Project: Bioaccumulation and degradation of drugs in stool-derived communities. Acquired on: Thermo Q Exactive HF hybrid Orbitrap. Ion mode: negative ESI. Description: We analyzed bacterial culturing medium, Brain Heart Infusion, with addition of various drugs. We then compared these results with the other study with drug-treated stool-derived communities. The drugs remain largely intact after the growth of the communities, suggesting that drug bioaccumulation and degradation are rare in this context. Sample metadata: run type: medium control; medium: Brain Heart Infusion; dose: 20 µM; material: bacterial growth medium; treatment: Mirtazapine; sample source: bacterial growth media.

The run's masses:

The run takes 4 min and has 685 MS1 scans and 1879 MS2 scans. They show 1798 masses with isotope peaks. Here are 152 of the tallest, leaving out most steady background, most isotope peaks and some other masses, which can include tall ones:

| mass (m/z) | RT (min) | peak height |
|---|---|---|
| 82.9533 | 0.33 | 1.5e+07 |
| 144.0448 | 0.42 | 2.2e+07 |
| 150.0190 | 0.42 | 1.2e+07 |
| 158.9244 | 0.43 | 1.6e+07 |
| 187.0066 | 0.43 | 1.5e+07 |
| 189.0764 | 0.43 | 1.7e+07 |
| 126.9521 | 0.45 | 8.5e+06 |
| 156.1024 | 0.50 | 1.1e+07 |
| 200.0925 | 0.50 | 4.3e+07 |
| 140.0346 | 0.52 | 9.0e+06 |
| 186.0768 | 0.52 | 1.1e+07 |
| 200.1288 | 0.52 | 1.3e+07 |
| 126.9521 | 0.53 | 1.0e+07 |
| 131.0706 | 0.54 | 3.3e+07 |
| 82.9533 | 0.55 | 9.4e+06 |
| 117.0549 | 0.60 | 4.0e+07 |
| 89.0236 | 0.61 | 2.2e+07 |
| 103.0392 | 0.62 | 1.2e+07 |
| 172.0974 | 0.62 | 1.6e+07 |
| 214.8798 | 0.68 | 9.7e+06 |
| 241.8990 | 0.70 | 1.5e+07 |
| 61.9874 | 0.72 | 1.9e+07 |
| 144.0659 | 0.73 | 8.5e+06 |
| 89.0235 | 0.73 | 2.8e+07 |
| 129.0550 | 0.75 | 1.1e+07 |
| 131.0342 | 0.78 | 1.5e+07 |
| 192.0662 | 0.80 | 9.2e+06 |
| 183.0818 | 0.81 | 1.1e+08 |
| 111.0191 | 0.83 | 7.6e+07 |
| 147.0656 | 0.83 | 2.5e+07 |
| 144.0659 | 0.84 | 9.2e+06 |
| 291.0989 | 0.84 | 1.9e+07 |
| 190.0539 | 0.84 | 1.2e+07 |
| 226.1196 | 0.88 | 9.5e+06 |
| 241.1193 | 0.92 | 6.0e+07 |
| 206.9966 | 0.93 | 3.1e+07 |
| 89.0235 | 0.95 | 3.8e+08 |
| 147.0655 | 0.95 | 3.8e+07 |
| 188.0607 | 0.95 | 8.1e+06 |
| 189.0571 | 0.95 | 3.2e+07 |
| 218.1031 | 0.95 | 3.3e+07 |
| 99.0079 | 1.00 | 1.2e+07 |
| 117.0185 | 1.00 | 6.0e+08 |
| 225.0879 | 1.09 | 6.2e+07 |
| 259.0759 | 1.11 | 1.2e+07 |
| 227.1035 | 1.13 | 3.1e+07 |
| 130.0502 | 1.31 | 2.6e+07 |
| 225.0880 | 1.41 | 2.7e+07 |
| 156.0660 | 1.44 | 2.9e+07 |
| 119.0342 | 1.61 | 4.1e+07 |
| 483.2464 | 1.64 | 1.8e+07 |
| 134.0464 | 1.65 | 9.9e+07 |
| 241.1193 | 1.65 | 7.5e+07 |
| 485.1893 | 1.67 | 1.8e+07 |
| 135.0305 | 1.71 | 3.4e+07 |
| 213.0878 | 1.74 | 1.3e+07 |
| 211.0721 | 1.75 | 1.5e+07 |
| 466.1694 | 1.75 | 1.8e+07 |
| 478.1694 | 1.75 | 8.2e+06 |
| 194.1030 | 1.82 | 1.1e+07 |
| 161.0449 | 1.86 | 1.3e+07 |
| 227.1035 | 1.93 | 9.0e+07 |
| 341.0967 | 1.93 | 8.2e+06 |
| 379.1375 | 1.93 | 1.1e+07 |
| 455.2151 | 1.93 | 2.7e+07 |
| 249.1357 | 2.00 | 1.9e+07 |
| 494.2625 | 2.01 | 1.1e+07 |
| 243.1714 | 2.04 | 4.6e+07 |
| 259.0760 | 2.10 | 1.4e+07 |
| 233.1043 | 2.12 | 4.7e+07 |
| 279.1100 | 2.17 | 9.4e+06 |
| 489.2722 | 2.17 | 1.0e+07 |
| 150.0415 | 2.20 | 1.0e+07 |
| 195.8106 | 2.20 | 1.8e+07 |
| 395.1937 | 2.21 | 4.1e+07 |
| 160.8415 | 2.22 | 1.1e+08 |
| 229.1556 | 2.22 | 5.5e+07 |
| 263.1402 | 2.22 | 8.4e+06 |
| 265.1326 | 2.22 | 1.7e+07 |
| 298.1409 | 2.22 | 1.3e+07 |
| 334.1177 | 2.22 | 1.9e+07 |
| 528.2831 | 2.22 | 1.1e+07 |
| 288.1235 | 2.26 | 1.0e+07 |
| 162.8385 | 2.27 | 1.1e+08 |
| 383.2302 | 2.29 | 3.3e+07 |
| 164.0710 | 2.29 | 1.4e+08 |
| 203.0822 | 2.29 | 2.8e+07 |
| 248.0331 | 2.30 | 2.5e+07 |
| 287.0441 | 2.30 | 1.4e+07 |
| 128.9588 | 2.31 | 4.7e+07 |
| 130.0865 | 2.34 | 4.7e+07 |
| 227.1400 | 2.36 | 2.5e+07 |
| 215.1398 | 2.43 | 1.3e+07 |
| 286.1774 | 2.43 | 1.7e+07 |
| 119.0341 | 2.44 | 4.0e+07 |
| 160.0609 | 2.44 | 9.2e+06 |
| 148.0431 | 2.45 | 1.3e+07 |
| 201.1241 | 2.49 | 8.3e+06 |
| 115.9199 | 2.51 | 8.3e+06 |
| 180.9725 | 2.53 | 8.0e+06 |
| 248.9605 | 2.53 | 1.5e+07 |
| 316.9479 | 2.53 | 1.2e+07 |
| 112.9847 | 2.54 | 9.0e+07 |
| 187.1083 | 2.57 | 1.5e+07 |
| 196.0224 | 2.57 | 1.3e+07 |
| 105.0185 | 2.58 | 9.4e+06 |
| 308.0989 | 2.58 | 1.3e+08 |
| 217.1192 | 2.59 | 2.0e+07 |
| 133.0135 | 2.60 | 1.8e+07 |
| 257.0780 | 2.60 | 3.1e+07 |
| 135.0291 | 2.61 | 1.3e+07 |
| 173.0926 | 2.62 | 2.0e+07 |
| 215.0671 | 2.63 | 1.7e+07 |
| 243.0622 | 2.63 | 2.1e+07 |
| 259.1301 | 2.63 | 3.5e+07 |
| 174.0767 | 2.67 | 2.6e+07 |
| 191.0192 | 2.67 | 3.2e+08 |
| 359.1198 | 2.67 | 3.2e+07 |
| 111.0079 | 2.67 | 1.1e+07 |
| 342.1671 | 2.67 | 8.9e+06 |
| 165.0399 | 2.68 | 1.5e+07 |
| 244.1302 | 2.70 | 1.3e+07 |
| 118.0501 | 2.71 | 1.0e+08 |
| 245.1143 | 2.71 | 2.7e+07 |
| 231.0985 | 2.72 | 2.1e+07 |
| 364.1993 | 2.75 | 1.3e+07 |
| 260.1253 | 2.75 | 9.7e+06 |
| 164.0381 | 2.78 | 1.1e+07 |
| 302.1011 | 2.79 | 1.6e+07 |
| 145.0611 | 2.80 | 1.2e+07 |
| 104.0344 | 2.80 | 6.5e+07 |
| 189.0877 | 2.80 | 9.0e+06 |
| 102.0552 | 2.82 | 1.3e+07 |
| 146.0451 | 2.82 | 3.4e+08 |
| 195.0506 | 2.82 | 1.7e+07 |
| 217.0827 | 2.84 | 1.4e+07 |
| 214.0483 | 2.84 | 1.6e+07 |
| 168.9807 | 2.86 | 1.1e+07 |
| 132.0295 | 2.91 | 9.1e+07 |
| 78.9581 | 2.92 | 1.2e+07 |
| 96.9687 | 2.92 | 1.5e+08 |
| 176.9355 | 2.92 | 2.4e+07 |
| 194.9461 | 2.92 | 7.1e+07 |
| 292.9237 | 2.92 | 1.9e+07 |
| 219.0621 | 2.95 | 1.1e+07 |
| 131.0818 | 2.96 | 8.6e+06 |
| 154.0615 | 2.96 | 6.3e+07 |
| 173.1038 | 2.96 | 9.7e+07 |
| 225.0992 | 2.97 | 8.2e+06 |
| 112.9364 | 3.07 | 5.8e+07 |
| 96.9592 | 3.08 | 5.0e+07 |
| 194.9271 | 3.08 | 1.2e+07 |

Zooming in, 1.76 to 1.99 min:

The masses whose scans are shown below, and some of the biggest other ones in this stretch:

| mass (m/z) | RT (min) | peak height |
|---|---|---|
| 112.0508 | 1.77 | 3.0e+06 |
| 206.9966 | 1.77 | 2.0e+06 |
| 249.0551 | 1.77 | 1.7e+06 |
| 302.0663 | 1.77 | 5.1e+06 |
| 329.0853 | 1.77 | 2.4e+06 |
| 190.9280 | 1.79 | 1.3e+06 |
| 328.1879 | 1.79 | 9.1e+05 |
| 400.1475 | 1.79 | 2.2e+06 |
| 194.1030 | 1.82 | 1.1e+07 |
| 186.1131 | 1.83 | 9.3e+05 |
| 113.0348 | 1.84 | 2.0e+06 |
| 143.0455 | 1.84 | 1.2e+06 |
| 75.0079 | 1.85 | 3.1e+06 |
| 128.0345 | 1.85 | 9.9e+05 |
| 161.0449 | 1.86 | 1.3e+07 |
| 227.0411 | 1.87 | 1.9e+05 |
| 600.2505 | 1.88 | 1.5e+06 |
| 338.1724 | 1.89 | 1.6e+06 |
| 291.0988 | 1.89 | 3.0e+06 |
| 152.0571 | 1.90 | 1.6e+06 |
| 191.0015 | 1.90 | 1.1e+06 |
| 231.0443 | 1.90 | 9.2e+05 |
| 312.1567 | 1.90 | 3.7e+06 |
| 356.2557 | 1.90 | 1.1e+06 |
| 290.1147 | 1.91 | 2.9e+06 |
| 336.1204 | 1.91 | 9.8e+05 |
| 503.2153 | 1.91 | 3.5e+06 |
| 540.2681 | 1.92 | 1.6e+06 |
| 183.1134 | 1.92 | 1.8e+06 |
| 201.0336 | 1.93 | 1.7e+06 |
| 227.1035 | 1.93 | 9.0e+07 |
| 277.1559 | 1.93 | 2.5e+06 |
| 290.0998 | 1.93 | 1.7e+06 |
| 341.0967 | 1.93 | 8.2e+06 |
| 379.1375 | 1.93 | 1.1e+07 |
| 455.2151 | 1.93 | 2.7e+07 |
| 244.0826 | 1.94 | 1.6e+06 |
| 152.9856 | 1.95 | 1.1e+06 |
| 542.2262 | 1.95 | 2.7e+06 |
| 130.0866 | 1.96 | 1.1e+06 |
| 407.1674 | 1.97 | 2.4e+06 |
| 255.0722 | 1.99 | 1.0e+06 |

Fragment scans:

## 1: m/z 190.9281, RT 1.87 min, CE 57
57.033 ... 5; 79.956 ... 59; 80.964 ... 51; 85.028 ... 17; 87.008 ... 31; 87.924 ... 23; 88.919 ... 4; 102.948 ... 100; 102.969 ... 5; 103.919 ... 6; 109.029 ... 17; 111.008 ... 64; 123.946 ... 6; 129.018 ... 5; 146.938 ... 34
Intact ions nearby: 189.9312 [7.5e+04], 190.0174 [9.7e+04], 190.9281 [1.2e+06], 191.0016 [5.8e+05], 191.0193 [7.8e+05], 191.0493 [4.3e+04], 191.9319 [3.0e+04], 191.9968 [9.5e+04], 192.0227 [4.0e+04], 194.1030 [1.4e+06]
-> Reads as inorganic or metal-containing ion. The spectrum may be mixed.

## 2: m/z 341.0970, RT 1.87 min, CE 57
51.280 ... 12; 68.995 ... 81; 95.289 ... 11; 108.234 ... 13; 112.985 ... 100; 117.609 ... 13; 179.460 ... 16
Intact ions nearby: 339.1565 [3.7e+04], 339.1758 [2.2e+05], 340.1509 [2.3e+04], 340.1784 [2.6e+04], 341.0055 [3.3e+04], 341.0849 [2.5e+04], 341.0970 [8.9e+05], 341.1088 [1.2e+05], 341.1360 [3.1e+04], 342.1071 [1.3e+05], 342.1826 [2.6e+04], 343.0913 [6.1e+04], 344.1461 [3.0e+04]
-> Tentatively Pyroglutamylvaline, CC(C)C(NC(=O)C1CCC(=O)N1)C(=O)O or a related isomer (C10H16N2O4, [M+CF3COO]-). Class: Carboxylic acids and derivatives. This ion alone may not settle the call.
Annotated peaks:
- 68.995 CF3-
- 112.985 C2F3O2-

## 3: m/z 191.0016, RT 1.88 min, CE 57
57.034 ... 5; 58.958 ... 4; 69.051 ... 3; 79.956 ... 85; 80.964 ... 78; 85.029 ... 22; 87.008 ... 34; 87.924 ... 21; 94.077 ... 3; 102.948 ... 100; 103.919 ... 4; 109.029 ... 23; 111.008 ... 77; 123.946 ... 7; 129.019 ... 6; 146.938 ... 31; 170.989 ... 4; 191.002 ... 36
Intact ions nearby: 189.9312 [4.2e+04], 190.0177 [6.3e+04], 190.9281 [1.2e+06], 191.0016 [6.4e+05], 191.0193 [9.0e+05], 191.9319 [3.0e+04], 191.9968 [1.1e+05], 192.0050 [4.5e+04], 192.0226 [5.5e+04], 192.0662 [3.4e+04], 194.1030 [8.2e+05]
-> Best ion formula, uncertain: C6H7O5S-. The spectrum may be mixed.
Annotated peaks:
- 57.034 C3H5O-
- 80.964 HO3S-
- 85.029 C4H5O2-
- 87.008 C3H3O3-
- 109.029 C6H5O2-
- 111.008 C5H3O3-
- 129.019 C5H5O4-
- 191.002 C6H7O5S- precursor

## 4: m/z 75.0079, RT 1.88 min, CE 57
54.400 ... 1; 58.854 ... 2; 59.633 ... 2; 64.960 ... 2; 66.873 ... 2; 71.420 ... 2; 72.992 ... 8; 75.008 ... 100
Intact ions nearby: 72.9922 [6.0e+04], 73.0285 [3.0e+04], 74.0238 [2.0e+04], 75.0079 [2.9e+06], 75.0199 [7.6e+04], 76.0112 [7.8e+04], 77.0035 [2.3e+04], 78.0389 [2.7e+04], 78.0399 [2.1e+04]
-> The ion is C2H3O3-. This scan alone may not settle the call.

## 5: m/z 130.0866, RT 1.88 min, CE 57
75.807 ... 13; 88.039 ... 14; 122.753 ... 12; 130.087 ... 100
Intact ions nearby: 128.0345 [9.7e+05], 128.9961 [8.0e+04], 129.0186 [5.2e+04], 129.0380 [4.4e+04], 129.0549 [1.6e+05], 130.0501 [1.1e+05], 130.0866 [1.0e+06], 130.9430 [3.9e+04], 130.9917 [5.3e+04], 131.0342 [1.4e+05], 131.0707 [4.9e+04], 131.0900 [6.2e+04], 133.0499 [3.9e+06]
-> The ion is C6H12NO2-. This scan alone may not settle the call.

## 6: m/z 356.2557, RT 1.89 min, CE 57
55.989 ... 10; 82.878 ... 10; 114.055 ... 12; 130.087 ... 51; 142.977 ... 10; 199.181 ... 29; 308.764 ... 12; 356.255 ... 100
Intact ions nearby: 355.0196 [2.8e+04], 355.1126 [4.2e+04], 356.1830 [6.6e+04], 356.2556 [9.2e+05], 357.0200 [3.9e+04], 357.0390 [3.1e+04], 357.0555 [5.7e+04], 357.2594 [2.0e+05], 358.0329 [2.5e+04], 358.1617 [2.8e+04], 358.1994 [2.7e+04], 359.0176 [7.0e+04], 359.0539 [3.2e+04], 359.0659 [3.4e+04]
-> Best ion formula, uncertain: C18H34N3O4-.
Candidates for C18H35N3O4 [M-H]-, with the chance of each:
- Leu-leu-leu, CC(C)CC(N)C(=O)NC(CC(C)C)C(=O)NC(CC(C)C)C(=O)O (8%)
- Ile-Ile-Ile, CCC(C)C(N)C(=O)NC(C(=O)NC(C(=O)O)C(C)CC)C(C)CC (5%)
- Leu-Ile-Ile, CCC(C)C(NC(=O)C(NC(=O)C(N)CC(C)C)C(C)CC)C(=O)O (4%)
- other (83%)
Annotated peaks:
- 114.055 C5H8NO2-
- 130.087 C6H12NO2-
- 199.181 C11H23N2O-
- 356.255 C18H34N3O4- precursor

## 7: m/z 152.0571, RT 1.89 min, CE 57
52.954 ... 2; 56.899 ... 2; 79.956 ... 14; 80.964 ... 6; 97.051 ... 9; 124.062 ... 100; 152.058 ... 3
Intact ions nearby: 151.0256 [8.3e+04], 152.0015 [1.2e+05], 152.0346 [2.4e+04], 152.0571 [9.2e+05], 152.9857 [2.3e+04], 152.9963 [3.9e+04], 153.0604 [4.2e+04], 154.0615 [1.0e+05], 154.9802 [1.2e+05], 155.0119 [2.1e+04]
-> Best ion formula, uncertain: C5H6N5O-.

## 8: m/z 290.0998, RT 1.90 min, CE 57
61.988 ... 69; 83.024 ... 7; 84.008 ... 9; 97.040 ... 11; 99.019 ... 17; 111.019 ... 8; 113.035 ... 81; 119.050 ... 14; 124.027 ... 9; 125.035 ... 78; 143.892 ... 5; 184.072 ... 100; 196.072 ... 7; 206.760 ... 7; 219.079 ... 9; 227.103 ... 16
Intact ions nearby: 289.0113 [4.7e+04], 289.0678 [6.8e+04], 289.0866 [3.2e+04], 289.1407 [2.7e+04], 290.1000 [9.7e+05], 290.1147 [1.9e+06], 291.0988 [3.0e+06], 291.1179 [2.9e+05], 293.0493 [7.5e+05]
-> Appears at about the same time as scan 2, and the two masses fit one molecule, C10H16N2O4, as [M+CF3COO]- there and [M+NO3]- here. Going by this scan only: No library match. Formula candidates: C10H16N3O7-, score 0.29. The spectrum may be mixed.

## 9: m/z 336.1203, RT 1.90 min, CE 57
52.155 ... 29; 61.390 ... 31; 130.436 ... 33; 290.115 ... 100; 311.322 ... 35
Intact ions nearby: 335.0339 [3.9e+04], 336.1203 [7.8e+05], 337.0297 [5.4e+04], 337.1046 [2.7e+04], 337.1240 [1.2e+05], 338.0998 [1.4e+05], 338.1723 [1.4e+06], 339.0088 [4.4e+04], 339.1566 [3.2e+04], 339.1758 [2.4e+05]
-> Best ion formula, uncertain: C15H18N3O6-. This scan alone may not settle the call. Some main peaks are unassigned, so the spectrum may be mixed.

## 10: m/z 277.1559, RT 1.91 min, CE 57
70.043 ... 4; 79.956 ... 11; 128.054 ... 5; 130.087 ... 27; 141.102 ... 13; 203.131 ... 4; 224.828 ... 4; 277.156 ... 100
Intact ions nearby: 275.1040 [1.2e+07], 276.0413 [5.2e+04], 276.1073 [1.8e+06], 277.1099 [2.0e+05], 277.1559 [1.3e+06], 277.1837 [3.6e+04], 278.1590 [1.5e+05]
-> Tentatively H-Phe-Leu-OH, CC(C)CC(NC(=O)C(N)Cc1ccccc1)C(=O)O or a related isomer (C15H22N2O3, [M-H]-). Class: Carboxylic acids and derivatives.
Candidates for C15H22N2O3 [M-H]-, with the chance of each:
- H-Phe-Leu-OH, CC(C)CC(NC(=O)C(N)Cc1ccccc1)C(=O)O (14%)
- Phenylalanylisoleucine, CCC(C)C(NC(=O)C(N)Cc1ccccc1)C(=O)O (13%)
- other (73%)
Annotated peaks:
- 130.087 C6H12NO2-
- 141.102 C7H13N2O-
- 277.156 C15H21N2O3- precursor

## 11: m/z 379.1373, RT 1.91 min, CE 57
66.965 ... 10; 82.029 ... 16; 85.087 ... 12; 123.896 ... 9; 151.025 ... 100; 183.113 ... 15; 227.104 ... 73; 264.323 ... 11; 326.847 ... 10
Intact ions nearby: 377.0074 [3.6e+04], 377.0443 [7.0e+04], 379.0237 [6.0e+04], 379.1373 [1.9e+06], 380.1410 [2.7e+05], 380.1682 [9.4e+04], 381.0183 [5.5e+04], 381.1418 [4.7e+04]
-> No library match. Formula candidates: C14H23N2O10-, score 0.12.

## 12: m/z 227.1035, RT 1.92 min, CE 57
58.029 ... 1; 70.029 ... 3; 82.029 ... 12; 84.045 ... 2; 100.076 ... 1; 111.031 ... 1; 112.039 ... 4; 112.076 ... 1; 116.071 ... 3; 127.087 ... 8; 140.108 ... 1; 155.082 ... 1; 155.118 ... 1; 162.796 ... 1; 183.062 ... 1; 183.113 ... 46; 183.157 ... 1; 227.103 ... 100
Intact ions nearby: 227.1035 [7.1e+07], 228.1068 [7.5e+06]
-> Comes out with scan 2, and the two masses fit one molecule, C10H16N2O4, as [M+CF3COO]- there and [M-H]- here. Likely Pyroglutamylvaline, CC(C)C(NC(=O)C1CCC(=O)N1)C(=O)O or a close isomer (C10H16N2O4, [M-H]-).
Annotated peaks:
- 70.029 C3H4NO-
- 82.029 C4H4NO-
- 112.039 C5H6NO2-
- 116.071 C5H10NO2-
- 127.087 C6H11N2O-
- 183.113 C9H15N2O2-
- 227.103 C10H15N2O4- precursor

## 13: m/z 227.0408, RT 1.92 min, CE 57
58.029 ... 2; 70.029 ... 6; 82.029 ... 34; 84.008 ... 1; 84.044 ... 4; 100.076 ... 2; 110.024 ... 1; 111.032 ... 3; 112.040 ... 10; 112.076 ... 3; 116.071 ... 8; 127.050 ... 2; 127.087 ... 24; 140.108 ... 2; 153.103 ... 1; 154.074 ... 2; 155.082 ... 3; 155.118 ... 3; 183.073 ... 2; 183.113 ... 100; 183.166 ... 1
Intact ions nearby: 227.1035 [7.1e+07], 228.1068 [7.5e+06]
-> Best ion formula, uncertain: C7H7N4O5-. This ion alone may not settle the call. The spectrum may be mixed.

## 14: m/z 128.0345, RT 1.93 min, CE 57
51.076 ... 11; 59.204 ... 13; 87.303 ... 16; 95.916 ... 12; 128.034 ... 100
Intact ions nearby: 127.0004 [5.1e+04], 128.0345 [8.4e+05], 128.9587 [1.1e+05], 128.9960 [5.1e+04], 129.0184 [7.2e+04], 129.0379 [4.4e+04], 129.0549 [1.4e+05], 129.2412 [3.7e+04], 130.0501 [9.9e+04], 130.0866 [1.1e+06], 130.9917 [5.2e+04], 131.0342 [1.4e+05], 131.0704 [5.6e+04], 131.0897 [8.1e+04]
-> Best ion formula, uncertain: C5H6NO3-. This scan alone may not settle the call.

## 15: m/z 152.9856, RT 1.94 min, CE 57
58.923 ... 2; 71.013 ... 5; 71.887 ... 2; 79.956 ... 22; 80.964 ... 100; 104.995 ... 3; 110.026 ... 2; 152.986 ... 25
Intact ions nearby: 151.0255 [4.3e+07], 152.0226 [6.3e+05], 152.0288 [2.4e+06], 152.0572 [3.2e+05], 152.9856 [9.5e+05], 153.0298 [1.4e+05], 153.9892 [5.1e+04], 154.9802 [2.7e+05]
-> [M-H]- of C3H6O5S; best candidate, uncertain: 3-Sulfopropanoic acid, O=C(O)CCS(=O)(=O)O.
Candidates for C3H6O5S [M-H]-, with the chance of each:
- 3-Sulfopropanoic acid, O=C(O)CCS(=O)(=O)O (58%)
- 3-hydroxy-2-oxopropane-1-sulfonic acid, O=C(CO)CS(=O)(=O)O (5%)
- other (37%)
Annotated peaks:
- 71.013 C3H3O2-
- 80.964 HO3S-
- 152.986 C3H5O5S- precursor

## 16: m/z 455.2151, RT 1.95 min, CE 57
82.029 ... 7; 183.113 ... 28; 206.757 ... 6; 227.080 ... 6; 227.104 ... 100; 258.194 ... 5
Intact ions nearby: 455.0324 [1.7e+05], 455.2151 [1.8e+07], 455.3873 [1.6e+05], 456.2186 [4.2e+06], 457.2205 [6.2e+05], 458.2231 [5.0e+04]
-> Appears at about the same time as scan 12, and together they fit one molecule, C10H16N2O4, as [M-H]- there and [2M-H]- here. That would make the ion C20H31N4O8-.
Annotated peaks:
- 82.029 C4H4NO-
- 183.113 C9H15N2O2-
- 258.194 C16H24N3-

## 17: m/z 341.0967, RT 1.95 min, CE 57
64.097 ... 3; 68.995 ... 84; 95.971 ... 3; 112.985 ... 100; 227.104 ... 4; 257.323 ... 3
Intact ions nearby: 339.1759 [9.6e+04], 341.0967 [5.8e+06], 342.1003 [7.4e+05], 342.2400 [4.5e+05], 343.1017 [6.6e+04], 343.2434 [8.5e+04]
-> Comes out with scan 12, and together they fit one molecule, C10H16N2O4, as [M-H]- there and [M+CF3COO]- here. Tentatively Pyroglutamylvaline, CC(C)C(NC(=O)C1CCC(=O)N1)C(=O)O or a related isomer (C10H16N2O4, [M+CF3COO]-). Class: Carboxylic acids and derivatives. This ion alone may not settle the call.
Annotated peaks:
- 68.995 CF3-
- 112.985 C2F3O2-

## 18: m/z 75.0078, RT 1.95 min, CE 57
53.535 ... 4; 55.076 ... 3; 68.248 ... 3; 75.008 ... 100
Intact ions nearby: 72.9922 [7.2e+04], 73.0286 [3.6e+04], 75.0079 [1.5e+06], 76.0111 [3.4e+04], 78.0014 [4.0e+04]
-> Best ion formula, uncertain: C2H3O3-. This scan alone may not settle the call.

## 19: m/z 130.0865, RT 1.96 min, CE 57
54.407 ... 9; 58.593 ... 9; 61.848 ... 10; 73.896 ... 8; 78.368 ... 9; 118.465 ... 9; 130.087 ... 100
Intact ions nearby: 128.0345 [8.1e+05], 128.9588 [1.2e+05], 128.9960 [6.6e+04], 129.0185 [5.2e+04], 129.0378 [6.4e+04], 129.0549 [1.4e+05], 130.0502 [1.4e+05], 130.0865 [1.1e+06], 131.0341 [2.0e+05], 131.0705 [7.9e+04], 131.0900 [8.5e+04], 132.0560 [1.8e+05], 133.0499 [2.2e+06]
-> Best ion formula, uncertain: C6H12NO2-. This scan alone may not settle the call.

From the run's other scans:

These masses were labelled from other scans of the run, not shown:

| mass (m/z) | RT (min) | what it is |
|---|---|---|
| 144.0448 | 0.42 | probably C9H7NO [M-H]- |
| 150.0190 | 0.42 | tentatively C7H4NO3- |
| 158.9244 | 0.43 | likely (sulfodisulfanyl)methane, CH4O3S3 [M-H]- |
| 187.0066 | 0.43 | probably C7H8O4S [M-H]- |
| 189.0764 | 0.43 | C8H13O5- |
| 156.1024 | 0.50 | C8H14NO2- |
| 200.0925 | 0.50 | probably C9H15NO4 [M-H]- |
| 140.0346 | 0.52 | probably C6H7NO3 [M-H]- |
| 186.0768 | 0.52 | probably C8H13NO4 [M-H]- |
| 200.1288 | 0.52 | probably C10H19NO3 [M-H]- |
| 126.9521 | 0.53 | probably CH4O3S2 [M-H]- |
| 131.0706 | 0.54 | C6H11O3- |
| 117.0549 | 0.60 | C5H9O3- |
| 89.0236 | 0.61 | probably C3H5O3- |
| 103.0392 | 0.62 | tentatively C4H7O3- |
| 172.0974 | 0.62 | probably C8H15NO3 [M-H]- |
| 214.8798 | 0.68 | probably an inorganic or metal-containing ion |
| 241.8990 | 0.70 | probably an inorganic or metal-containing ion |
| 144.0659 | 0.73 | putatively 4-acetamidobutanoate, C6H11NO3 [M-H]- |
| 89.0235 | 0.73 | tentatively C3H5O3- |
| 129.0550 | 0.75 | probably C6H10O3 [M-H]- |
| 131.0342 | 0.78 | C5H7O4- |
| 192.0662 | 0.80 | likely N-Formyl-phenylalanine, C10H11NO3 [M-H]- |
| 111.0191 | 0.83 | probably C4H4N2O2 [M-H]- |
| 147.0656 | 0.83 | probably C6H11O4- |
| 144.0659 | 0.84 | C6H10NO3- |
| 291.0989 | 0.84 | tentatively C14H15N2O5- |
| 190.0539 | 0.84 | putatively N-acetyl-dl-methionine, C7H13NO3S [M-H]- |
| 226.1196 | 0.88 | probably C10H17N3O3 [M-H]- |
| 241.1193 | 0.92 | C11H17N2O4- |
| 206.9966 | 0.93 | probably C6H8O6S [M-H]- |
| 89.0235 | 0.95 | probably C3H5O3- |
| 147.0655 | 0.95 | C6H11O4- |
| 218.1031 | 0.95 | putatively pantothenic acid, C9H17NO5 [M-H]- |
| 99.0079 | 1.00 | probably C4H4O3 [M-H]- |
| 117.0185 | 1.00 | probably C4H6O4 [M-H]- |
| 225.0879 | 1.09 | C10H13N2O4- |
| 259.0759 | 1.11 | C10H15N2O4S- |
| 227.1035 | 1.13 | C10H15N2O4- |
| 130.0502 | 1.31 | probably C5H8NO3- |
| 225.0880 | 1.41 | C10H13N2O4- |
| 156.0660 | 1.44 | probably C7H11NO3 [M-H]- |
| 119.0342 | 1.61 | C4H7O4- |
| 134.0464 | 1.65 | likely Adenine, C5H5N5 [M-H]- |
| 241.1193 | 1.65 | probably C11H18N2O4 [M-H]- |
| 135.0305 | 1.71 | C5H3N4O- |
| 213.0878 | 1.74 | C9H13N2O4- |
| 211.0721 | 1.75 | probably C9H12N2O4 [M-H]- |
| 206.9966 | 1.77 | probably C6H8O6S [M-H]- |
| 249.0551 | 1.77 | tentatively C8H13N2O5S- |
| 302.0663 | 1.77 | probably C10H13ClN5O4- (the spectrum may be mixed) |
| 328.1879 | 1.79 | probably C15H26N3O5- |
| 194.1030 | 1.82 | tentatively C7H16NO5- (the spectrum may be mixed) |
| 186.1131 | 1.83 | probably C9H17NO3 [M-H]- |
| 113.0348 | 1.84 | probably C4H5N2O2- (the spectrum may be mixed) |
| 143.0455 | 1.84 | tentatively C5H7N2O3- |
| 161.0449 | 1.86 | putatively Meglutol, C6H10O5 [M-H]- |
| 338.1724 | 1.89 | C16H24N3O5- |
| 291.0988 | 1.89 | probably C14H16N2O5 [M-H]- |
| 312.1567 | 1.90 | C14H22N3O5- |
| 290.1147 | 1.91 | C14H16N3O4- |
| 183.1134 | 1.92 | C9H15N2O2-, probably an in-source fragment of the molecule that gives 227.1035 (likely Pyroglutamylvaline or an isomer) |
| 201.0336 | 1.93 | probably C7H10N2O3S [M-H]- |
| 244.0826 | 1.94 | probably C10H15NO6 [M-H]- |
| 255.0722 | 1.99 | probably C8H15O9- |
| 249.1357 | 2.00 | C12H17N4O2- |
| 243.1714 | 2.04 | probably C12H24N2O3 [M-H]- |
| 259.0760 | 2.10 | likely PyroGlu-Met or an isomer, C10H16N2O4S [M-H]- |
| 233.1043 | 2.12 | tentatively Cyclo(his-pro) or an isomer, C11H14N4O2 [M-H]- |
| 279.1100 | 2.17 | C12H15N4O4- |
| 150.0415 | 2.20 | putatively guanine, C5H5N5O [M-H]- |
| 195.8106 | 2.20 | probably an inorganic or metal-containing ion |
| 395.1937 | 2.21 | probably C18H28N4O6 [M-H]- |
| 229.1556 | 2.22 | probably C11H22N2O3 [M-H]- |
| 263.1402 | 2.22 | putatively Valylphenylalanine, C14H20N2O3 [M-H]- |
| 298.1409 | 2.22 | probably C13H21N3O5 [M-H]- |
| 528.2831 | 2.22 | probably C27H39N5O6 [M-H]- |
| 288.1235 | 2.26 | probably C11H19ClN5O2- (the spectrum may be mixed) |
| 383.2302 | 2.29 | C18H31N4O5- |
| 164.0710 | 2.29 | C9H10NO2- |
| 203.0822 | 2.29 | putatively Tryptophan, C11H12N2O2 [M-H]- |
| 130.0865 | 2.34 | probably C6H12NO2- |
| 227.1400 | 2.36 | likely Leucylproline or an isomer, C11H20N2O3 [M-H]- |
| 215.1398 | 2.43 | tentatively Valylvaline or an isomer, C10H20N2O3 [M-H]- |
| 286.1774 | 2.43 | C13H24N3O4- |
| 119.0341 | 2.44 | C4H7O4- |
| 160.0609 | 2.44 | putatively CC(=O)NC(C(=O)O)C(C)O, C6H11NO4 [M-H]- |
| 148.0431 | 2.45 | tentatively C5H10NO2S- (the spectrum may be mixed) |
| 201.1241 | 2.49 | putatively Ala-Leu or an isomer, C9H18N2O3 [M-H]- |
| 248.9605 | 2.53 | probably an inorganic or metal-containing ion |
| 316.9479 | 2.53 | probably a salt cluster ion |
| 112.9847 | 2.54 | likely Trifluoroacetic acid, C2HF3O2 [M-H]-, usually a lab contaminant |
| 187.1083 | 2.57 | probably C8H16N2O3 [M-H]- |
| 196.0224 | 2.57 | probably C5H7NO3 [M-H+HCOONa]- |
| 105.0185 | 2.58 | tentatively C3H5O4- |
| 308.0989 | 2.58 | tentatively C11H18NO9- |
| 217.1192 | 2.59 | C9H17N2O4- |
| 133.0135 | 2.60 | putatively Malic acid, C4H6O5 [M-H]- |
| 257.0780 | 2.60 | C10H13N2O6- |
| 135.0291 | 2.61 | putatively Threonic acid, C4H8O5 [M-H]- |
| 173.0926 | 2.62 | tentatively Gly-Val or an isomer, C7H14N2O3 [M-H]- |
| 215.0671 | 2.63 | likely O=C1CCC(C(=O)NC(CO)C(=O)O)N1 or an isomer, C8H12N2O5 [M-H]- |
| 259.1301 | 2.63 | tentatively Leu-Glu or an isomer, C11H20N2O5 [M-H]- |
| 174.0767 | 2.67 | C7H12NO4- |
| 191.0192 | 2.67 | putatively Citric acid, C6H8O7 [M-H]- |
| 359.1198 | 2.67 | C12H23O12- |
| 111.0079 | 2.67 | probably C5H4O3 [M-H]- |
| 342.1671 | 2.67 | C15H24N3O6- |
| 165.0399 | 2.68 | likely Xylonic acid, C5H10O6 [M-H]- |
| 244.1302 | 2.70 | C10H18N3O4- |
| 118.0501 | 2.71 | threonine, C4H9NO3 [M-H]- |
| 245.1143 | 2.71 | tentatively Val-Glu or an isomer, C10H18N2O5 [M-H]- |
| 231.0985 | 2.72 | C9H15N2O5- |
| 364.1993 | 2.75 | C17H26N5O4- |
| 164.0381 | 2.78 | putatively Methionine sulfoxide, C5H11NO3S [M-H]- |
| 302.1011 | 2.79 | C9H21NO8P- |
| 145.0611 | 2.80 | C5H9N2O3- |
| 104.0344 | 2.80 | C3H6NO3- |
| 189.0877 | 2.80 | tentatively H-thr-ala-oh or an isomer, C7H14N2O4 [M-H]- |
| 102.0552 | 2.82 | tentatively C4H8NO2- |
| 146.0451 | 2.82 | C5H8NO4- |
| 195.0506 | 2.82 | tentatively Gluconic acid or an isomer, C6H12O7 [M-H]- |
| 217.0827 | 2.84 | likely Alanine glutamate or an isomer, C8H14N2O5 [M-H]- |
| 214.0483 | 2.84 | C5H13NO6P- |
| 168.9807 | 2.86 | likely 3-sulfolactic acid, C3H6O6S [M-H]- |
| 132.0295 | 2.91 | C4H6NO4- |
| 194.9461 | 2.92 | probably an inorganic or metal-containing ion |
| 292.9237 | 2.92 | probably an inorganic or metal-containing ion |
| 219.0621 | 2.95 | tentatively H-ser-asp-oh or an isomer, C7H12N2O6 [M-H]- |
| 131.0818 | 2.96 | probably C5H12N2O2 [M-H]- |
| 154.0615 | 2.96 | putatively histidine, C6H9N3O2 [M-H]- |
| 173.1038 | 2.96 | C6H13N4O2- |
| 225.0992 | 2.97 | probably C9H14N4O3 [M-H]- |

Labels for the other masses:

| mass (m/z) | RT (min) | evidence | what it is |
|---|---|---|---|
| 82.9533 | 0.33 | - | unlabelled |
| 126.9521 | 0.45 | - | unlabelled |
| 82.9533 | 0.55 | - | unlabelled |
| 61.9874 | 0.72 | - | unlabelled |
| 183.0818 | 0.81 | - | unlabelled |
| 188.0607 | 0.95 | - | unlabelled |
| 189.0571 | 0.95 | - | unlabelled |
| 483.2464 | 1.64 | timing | probably [2M-H]- of the molecule that gives 241.1193 (C11H18N2O4) |
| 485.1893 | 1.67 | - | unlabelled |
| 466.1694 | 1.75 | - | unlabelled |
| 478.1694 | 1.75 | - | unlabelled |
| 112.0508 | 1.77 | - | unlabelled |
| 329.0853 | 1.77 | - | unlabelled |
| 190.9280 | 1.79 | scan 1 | probably an inorganic or metal-containing ion |
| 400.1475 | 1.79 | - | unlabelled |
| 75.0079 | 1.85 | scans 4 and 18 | probably C2H3O3- |
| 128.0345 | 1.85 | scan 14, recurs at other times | tentatively C5H6NO3- (perhaps background, or a peak's tail) |
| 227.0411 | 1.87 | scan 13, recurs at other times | tentatively C7H7N4O5- (the spectrum may be mixed) (perhaps background, or a peak's tail) |
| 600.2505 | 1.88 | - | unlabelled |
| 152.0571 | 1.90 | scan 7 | tentatively C5H6N5O- |
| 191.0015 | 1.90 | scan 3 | tentatively C6H7O5S- (the spectrum may be mixed) |
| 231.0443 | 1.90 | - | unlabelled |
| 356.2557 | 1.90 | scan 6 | tentatively C18H34N3O4- |
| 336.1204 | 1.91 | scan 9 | tentatively C15H18N3O6- (the spectrum may be mixed) |
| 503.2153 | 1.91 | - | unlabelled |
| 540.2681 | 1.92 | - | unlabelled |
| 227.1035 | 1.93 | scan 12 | likely Pyroglutamylvaline or an isomer, C10H16N2O4 [M-H]- |
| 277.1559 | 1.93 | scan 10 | tentatively H-Phe-Leu-OH or an isomer, C15H22N2O3 [M-H]- |
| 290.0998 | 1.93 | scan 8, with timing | probably [M+NO3]- of the molecule that gives 227.1035 (likely Pyroglutamylvaline or an isomer) |
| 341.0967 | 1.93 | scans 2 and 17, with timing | probably [M+CF3COO]- of the molecule that gives 227.1035 (likely Pyroglutamylvaline or an isomer) |
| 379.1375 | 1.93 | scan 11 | unlabelled |
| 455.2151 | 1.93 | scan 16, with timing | probably [2M-H]- of the molecule that gives 227.1035 (likely Pyroglutamylvaline or an isomer) |
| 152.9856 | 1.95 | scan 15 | tentatively 3-Sulfopropanoic acid, C3H6O5S [M-H]- |
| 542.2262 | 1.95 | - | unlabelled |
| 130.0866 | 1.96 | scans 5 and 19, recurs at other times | probably C6H12NO2- (perhaps background, or a peak's tail) |
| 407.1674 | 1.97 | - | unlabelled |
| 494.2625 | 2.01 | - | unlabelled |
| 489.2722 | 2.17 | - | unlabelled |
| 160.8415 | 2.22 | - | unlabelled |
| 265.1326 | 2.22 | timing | probably [M+Cl]- of the molecule that gives 229.1556 (C11H22N2O3) |
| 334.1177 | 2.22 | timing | probably [M+Cl]- of the molecule that gives 298.1409 (C13H21N3O5) |
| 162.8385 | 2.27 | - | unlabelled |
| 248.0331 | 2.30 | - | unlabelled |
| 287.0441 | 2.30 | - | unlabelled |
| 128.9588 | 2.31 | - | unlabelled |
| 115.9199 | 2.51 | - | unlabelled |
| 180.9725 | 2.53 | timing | probably [M-H+HCOONa]- of the molecule that gives 112.9847 (likely Trifluoroacetic acid), usually a lab contaminant |
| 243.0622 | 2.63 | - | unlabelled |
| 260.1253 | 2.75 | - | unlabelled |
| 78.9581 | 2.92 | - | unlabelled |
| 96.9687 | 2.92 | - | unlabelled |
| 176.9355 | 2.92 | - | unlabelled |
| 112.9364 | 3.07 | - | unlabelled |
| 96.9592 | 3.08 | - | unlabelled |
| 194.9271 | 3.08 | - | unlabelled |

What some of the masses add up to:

- At 1.65 min, 2 masses probably come from one molecule, C11H18N2O4: 241.1193 [M-H]- and 483.2464 [2M-H]-.
- At 1.93 min, 5 masses probably come from one molecule, likely Pyroglutamylvaline or an isomer (C10H16N2O4): 227.1035 [M-H]-, 290.0998 [M+NO3]-, 341.0967 [M+CF3COO]-, 455.2151 [2M-H]- and 183.1134 fragment.
- At 2.22 min, 2 masses probably come from one molecule, C11H22N2O3: 229.1556 [M-H]- and 265.1326 [M+Cl]-.
- At 2.22 min, 2 masses probably come from one molecule, C13H21N3O5: 298.1409 [M-H]- and 334.1177 [M+Cl]-.
- At 2.54 min, 2 masses probably come from one molecule, likely Trifluoroacetic acid (C2HF3O2), usually a lab contaminant: 112.9847 [M-H]- and 180.9725 [M-H+HCOONa]-.